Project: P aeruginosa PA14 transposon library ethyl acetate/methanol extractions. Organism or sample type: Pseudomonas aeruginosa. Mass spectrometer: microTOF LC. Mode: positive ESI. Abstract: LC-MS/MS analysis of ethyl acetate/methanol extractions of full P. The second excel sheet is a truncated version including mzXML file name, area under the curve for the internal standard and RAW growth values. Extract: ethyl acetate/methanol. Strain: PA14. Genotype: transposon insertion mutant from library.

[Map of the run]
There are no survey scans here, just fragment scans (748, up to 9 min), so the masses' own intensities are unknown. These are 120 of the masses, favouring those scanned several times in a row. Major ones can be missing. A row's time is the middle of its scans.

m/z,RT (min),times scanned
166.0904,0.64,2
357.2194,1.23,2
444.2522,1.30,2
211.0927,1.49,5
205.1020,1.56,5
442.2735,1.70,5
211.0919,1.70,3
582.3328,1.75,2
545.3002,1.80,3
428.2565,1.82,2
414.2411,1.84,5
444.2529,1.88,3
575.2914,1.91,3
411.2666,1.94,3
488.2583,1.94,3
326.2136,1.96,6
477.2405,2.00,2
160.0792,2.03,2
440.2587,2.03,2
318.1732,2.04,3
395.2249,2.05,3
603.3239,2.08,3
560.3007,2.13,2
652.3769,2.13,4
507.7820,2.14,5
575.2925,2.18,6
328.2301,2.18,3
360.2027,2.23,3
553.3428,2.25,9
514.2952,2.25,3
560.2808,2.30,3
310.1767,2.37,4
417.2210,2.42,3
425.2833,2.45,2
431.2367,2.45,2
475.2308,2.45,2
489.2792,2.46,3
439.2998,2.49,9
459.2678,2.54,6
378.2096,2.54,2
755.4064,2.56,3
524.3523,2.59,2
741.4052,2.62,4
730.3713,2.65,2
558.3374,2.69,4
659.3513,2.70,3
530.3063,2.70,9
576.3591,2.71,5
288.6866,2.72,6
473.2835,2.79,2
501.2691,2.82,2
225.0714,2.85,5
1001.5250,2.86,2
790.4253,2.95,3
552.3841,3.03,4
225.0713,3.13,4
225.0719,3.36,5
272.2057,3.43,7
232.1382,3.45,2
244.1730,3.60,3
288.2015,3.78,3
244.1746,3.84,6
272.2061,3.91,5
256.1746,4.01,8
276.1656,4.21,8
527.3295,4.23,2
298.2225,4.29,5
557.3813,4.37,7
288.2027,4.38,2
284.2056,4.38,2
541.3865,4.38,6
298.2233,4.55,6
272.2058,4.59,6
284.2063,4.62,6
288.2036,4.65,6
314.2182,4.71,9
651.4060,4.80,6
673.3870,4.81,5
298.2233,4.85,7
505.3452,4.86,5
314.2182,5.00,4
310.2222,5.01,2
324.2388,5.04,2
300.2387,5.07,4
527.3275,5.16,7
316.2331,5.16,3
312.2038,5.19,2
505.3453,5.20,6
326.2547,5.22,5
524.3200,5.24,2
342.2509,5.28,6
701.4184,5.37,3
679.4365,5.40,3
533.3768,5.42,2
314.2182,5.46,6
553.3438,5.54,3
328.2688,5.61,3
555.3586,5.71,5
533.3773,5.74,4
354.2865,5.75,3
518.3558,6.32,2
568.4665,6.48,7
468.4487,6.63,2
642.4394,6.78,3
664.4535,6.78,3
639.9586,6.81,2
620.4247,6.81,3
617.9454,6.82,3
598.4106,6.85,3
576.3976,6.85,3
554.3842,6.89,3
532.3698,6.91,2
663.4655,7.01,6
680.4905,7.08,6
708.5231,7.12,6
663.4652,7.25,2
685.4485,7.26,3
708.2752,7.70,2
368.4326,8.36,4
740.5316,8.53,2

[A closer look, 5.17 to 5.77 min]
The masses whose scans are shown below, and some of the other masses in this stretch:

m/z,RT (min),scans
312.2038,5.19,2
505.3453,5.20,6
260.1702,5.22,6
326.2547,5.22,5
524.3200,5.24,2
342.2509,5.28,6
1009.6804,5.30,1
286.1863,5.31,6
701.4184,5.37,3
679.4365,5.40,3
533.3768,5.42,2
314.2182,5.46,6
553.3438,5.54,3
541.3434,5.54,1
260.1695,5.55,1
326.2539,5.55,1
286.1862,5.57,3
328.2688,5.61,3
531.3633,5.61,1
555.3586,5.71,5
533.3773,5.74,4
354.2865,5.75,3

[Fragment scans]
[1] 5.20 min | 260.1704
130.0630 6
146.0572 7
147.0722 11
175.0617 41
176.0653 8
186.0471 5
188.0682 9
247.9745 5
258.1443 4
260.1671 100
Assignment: Reads as calcium adduct ion (CaC15H26N+). A better scan would help confirm this.

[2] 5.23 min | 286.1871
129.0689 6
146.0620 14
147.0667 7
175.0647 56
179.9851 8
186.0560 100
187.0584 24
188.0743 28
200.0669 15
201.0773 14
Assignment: Reads as calcium adduct ion (CaC17H28N+). A better scan would help confirm this.

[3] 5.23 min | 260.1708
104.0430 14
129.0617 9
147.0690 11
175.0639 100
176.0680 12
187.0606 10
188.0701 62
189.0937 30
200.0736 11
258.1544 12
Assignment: Reads as calcium adduct ion (CaC15H26N+). A better scan would help confirm this.

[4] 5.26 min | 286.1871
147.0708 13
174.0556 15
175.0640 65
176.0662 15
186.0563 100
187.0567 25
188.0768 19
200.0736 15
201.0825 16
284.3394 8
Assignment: Reads as calcium adduct ion (CaC17H28N+).

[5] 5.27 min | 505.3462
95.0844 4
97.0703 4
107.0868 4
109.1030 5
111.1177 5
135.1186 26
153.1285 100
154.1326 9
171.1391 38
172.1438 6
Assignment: Likely Rha-C10-C10, CCCCCCCC(CC(=O)O)OC(=O)CC(CCCCCCC)OC1OC(C)C(O)C(O)C1O or a close isomer (C26H48O9, [M+H]+). Likely class: Fatty Acyls.
Peak assignments: 171.1391 C10H19O2+; 153.1285 C10H17O+; 135.1186 C10H15+; 111.1177 C8H15+; 109.1030 C8H13+; 107.0868 C8H11+

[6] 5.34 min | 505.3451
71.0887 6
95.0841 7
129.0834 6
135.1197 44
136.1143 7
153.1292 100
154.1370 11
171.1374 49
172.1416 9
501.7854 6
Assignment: Likely Rha-C10-C10, CCCCCCCC(CC(=O)O)OC(=O)CC(CCCCCCC)OC1OC(C)C(O)C(O)C1O or a close isomer (C26H48O9, [M+H]+). Likely class: Fatty Acyls.
Peak assignments: 171.1374 C10H19O2+; 153.1292 C10H17O+; 95.0841 C7H11+

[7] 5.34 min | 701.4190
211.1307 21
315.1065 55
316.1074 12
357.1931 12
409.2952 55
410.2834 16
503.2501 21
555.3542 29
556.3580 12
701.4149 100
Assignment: Likely formula C34H62O13 ([M+Na]+, ion C34H62NaO13+). Likely class: Fatty Acyls.
Peak assignments: 701.4149 precursor; 357.1931 C18H29O7+

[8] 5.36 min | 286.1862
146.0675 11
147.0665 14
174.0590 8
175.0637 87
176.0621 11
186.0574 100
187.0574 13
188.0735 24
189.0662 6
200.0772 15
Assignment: Reads as calcium adduct ion (CaC17H28N+).

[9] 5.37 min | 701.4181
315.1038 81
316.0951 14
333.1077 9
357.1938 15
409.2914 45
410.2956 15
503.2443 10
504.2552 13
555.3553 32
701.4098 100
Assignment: Likely formula C34H62O13 ([M+Na]+, ion C34H62NaO13+). Likely class: Fatty Acyls. A better scan would help confirm this.
Peak assignments: 701.4098 precursor; 357.1938 C18H29O7+

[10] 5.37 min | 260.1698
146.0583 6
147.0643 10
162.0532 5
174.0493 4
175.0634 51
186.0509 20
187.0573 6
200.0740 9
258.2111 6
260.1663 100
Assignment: Reads as calcium adduct ion (CaC15H26N+).

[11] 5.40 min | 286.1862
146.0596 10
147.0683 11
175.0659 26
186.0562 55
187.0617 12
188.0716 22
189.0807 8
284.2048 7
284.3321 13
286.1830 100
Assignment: Reads as calcium adduct ion (CaC17H28N+).

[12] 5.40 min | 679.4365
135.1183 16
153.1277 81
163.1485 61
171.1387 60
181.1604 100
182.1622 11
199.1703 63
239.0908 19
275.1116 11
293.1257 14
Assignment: Comes out with scan 7, and together they fit one molecule, C34H62O13, as [M+Na]+ there and [M+H]+ here. [M+H]+ of C34H62O13; a weak lead is CCCCCCCCCC(CC(=O)O)OC(=O)CC(CCCCCCC)OC1OC(C)C(O)C(O)C1OC1OC(C)C(O)C(O)C1O or something close to it. Likely class: Fatty Acyls.
Candidates for C34H62O13 [M+H]+, with the chance of each: CCCCCCCCCC(CC(=O)O)OC(=O)CC(CCCCCCC)OC1OC(C)C(O)C(O)C1OC1OC(C)C(O)C(O)C1O, p=0.16; CCCCCCCCCC(CC(=O)OC(CCCCCCC)CC(=O)O)OC1OC(C)C(O)C(O)C1OC1OC(C)C(O)C(O)C1O, p=0.14; CCCCCCCCCC(CC(=O)O)OC(=O)CC(CCCCCCC)OC1OC(C)C(O)C(OC2OC(C)C(O)C(O)C2O)C1O, p=0.04; other, p=0.66
Peak assignments: 293.1257 C12H21O8+; 275.1116 C12H19O7+; 239.0908 C12H15O5+; 199.1703 C12H23O2+; 181.1604 C12H21O+; 171.1387 C10H19O2+; 163.1485 C12H19+; 153.1277 C10H17O+; 135.1183 C10H15+

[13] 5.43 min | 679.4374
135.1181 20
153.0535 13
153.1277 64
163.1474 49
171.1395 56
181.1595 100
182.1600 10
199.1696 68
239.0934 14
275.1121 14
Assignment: Elutes with scan 7, and the two masses fit one molecule, C34H62O13, as [M+Na]+ there and [M+H]+ here. [M+H]+ of C34H62O13; a weak lead is CCCCCCCCCC(CC(=O)O)OC(=O)CC(CCCCCCC)OC1OC(C)C(O)C(O)C1OC1OC(C)C(O)C(O)C1O or something close to it. Likely class: Fatty Acyls.
Candidates for C34H62O13 [M+H]+, with the chance of each: CCCCCCCCCC(CC(=O)O)OC(=O)CC(CCCCCCC)OC1OC(C)C(O)C(O)C1OC1OC(C)C(O)C(O)C1O, p=0.16; CCCCCCCCCC(CC(=O)OC(CCCCCCC)CC(=O)O)OC1OC(C)C(O)C(O)C1OC1OC(C)C(O)C(O)C1O, p=0.14; CCCCCCCCCC(CC(=O)O)OC(=O)CC(CCCCCCC)OC1OC(C)C(O)C(OC2OC(C)C(O)C(O)C2O)C1O, p=0.04; other, p=0.66
Peak assignments: 275.1121 C12H19O7+; 239.0934 C12H15O5+; 199.1696 C12H23O2+; 181.1595 C12H21O+; 171.1395 C10H19O2+; 163.1474 C12H19+; 153.1277 C10H17O+; 153.0535 C8H9O3+; 135.1181 C10H15+

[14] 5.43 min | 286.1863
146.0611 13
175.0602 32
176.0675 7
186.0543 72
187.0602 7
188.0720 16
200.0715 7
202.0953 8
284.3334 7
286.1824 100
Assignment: Reads as calcium adduct ion (CaC15H29NNa+).

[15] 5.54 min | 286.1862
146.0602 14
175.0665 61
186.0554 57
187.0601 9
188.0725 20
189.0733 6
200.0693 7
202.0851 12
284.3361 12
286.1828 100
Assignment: Reads as calcium adduct ion (CaC15H29NNa+).

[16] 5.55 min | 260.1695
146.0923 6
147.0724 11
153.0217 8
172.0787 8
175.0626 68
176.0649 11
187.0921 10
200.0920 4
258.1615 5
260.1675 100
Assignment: Reads as calcium adduct ion (CaC15H26N+). A better scan would help confirm this.

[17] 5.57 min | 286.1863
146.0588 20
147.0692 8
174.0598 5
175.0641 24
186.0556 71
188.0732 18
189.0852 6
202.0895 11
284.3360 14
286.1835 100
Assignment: Reads as calcium adduct ion (CaC17H28N+).

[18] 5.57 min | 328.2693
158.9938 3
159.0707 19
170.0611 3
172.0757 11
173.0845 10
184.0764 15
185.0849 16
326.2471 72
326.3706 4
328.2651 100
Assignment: Ion formula probably C22H34NO+.

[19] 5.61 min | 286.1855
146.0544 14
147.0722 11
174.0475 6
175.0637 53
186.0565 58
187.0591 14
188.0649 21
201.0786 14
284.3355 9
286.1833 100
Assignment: Reads as calcium adduct ion (CaC15H29NNa+).

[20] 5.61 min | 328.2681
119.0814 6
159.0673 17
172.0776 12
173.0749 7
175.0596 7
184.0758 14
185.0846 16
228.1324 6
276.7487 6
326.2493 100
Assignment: The ion is C22H34NO+.

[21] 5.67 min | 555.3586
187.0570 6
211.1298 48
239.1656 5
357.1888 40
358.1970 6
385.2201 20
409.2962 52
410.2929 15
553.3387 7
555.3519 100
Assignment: [M+Na]+ of C28H52O9; a weak lead is CCCCCCCCCC(CC(=O)O)OC(=O)CC(CCCCCCC)OC1OC(C)C(O)C(O)C1O or something close to it. Likely class: Fatty Acyls.
Candidates for C28H52O9 [M+Na]+, with the chance of each: CCCCCCCCCC(CC(=O)O)OC(=O)CC(CCCCCCC)OC1OC(C)C(O)C(O)C1O, p=0.41; CCCCCCCCCC(CC(=O)OC(CCCCCCC)CC(=O)O)OC1OC(C)C(O)C(O)C1O, p=0.14; other, p=0.45
Peak assignments: 555.3519 precursor; 239.1656 C14H23O3+; 211.1298 C10H20NaO3+; 187.0570 C6H12NaO5+

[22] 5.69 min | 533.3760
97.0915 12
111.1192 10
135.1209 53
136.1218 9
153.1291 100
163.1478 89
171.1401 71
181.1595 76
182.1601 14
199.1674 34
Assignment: Elutes with scan 21, and together they fit one molecule, C28H52O9, as [M+Na]+ there and [M+H]+ here. Going by this scan only: [M+H]+ of C28H52O9; a weak lead is CCCCCCCCCC(CC(=O)OC(CCCCCCC)CC(=O)O)OC1OC(C)C(O)C(O)C1O or something close to it. Likely class: Fatty Acyls.
Candidates for C28H52O9 [M+H]+, with the chance of each: CCCCCCCCCC(CC(=O)OC(CCCCCCC)CC(=O)O)OC1OC(C)C(O)C(O)C1O, p=0.26; CCCCCCCCCC(CC(=O)O)OC(=O)CC(CCCCCCC)OC1OC(C)C(O)C(O)C1O, p=0.18; other, p=0.56
Peak assignments: 199.1674 C12H23O2+; 181.1595 C12H21O+; 163.1478 C12H19+; 153.1291 C10H17O+

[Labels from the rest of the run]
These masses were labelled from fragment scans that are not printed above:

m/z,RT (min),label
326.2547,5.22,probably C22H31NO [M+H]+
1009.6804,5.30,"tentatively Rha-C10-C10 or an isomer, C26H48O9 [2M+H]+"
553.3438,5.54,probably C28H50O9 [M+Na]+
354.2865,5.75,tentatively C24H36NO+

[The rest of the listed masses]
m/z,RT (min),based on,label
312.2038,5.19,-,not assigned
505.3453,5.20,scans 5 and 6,"likely Rha-C10-C10 or an isomer, C26H48O9 [M+H]+"
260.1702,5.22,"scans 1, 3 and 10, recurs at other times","probably a calcium adduct ion (perhaps background, or a peak's tail)"
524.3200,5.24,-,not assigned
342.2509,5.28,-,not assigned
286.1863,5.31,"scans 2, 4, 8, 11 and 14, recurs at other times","probably a calcium adduct ion (perhaps background, or a peak's tail)"
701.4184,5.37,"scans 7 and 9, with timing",probably [M+Na]+ of the molecule that gives 679.4365 (C34H62O13)
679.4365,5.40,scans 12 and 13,"tentatively CCCCCCCCCC(CC(=O)O)OC(=O)CC(CCCCCCC)OC1OC(C)C(O)C(O)C1OC1OC(C)C(O)C(O)C1O or an isomer, C34H62O13 [M+H]+"
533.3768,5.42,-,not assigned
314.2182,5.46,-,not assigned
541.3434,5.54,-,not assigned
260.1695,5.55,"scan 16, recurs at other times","probably a calcium adduct ion (perhaps background, or a peak's tail)"
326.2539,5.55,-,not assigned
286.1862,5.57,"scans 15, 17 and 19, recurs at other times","probably a calcium adduct ion (perhaps background, or a peak's tail)"
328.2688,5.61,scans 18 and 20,tentatively C22H34NO+
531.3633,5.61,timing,probably [M+H]+ of the molecule that gives 553.3438 (C28H50O9)
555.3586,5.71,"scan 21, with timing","tentatively CCCCCCCCCC(CC(=O)O)OC(=O)CC(CCCCCCC)OC1OC(C)C(O)C(O)C1O or an isomer, C28H52O9 [M+Na]+, though it may just be [M+Na]+ of the molecule that gives 533.3773 (C28H52O9)"
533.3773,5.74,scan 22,"tentatively CCCCCCCCCC(CC(=O)OC(CCCCCCC)CC(=O)O)OC1OC(C)C(O)C(O)C1O or an isomer, C28H52O9 [M+H]+"

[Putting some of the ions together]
- At 5.40 min, 2 masses probably come from one molecule, tentatively CCCCCCCCCC(CC(=O)O)OC(=O)CC(CCCCCCC)OC1OC(C)C(O)C(O)C1OC1OC(C)C(O)C(O)C1O or an isomer (C34H62O13): 679.4365 [M+H]+ and 701.4184 [M+Na]+.
- At 5.54 min, 2 masses probably come from one molecule, C28H50O9: 553.3438 [M+Na]+ and 531.3633 [M+H]+.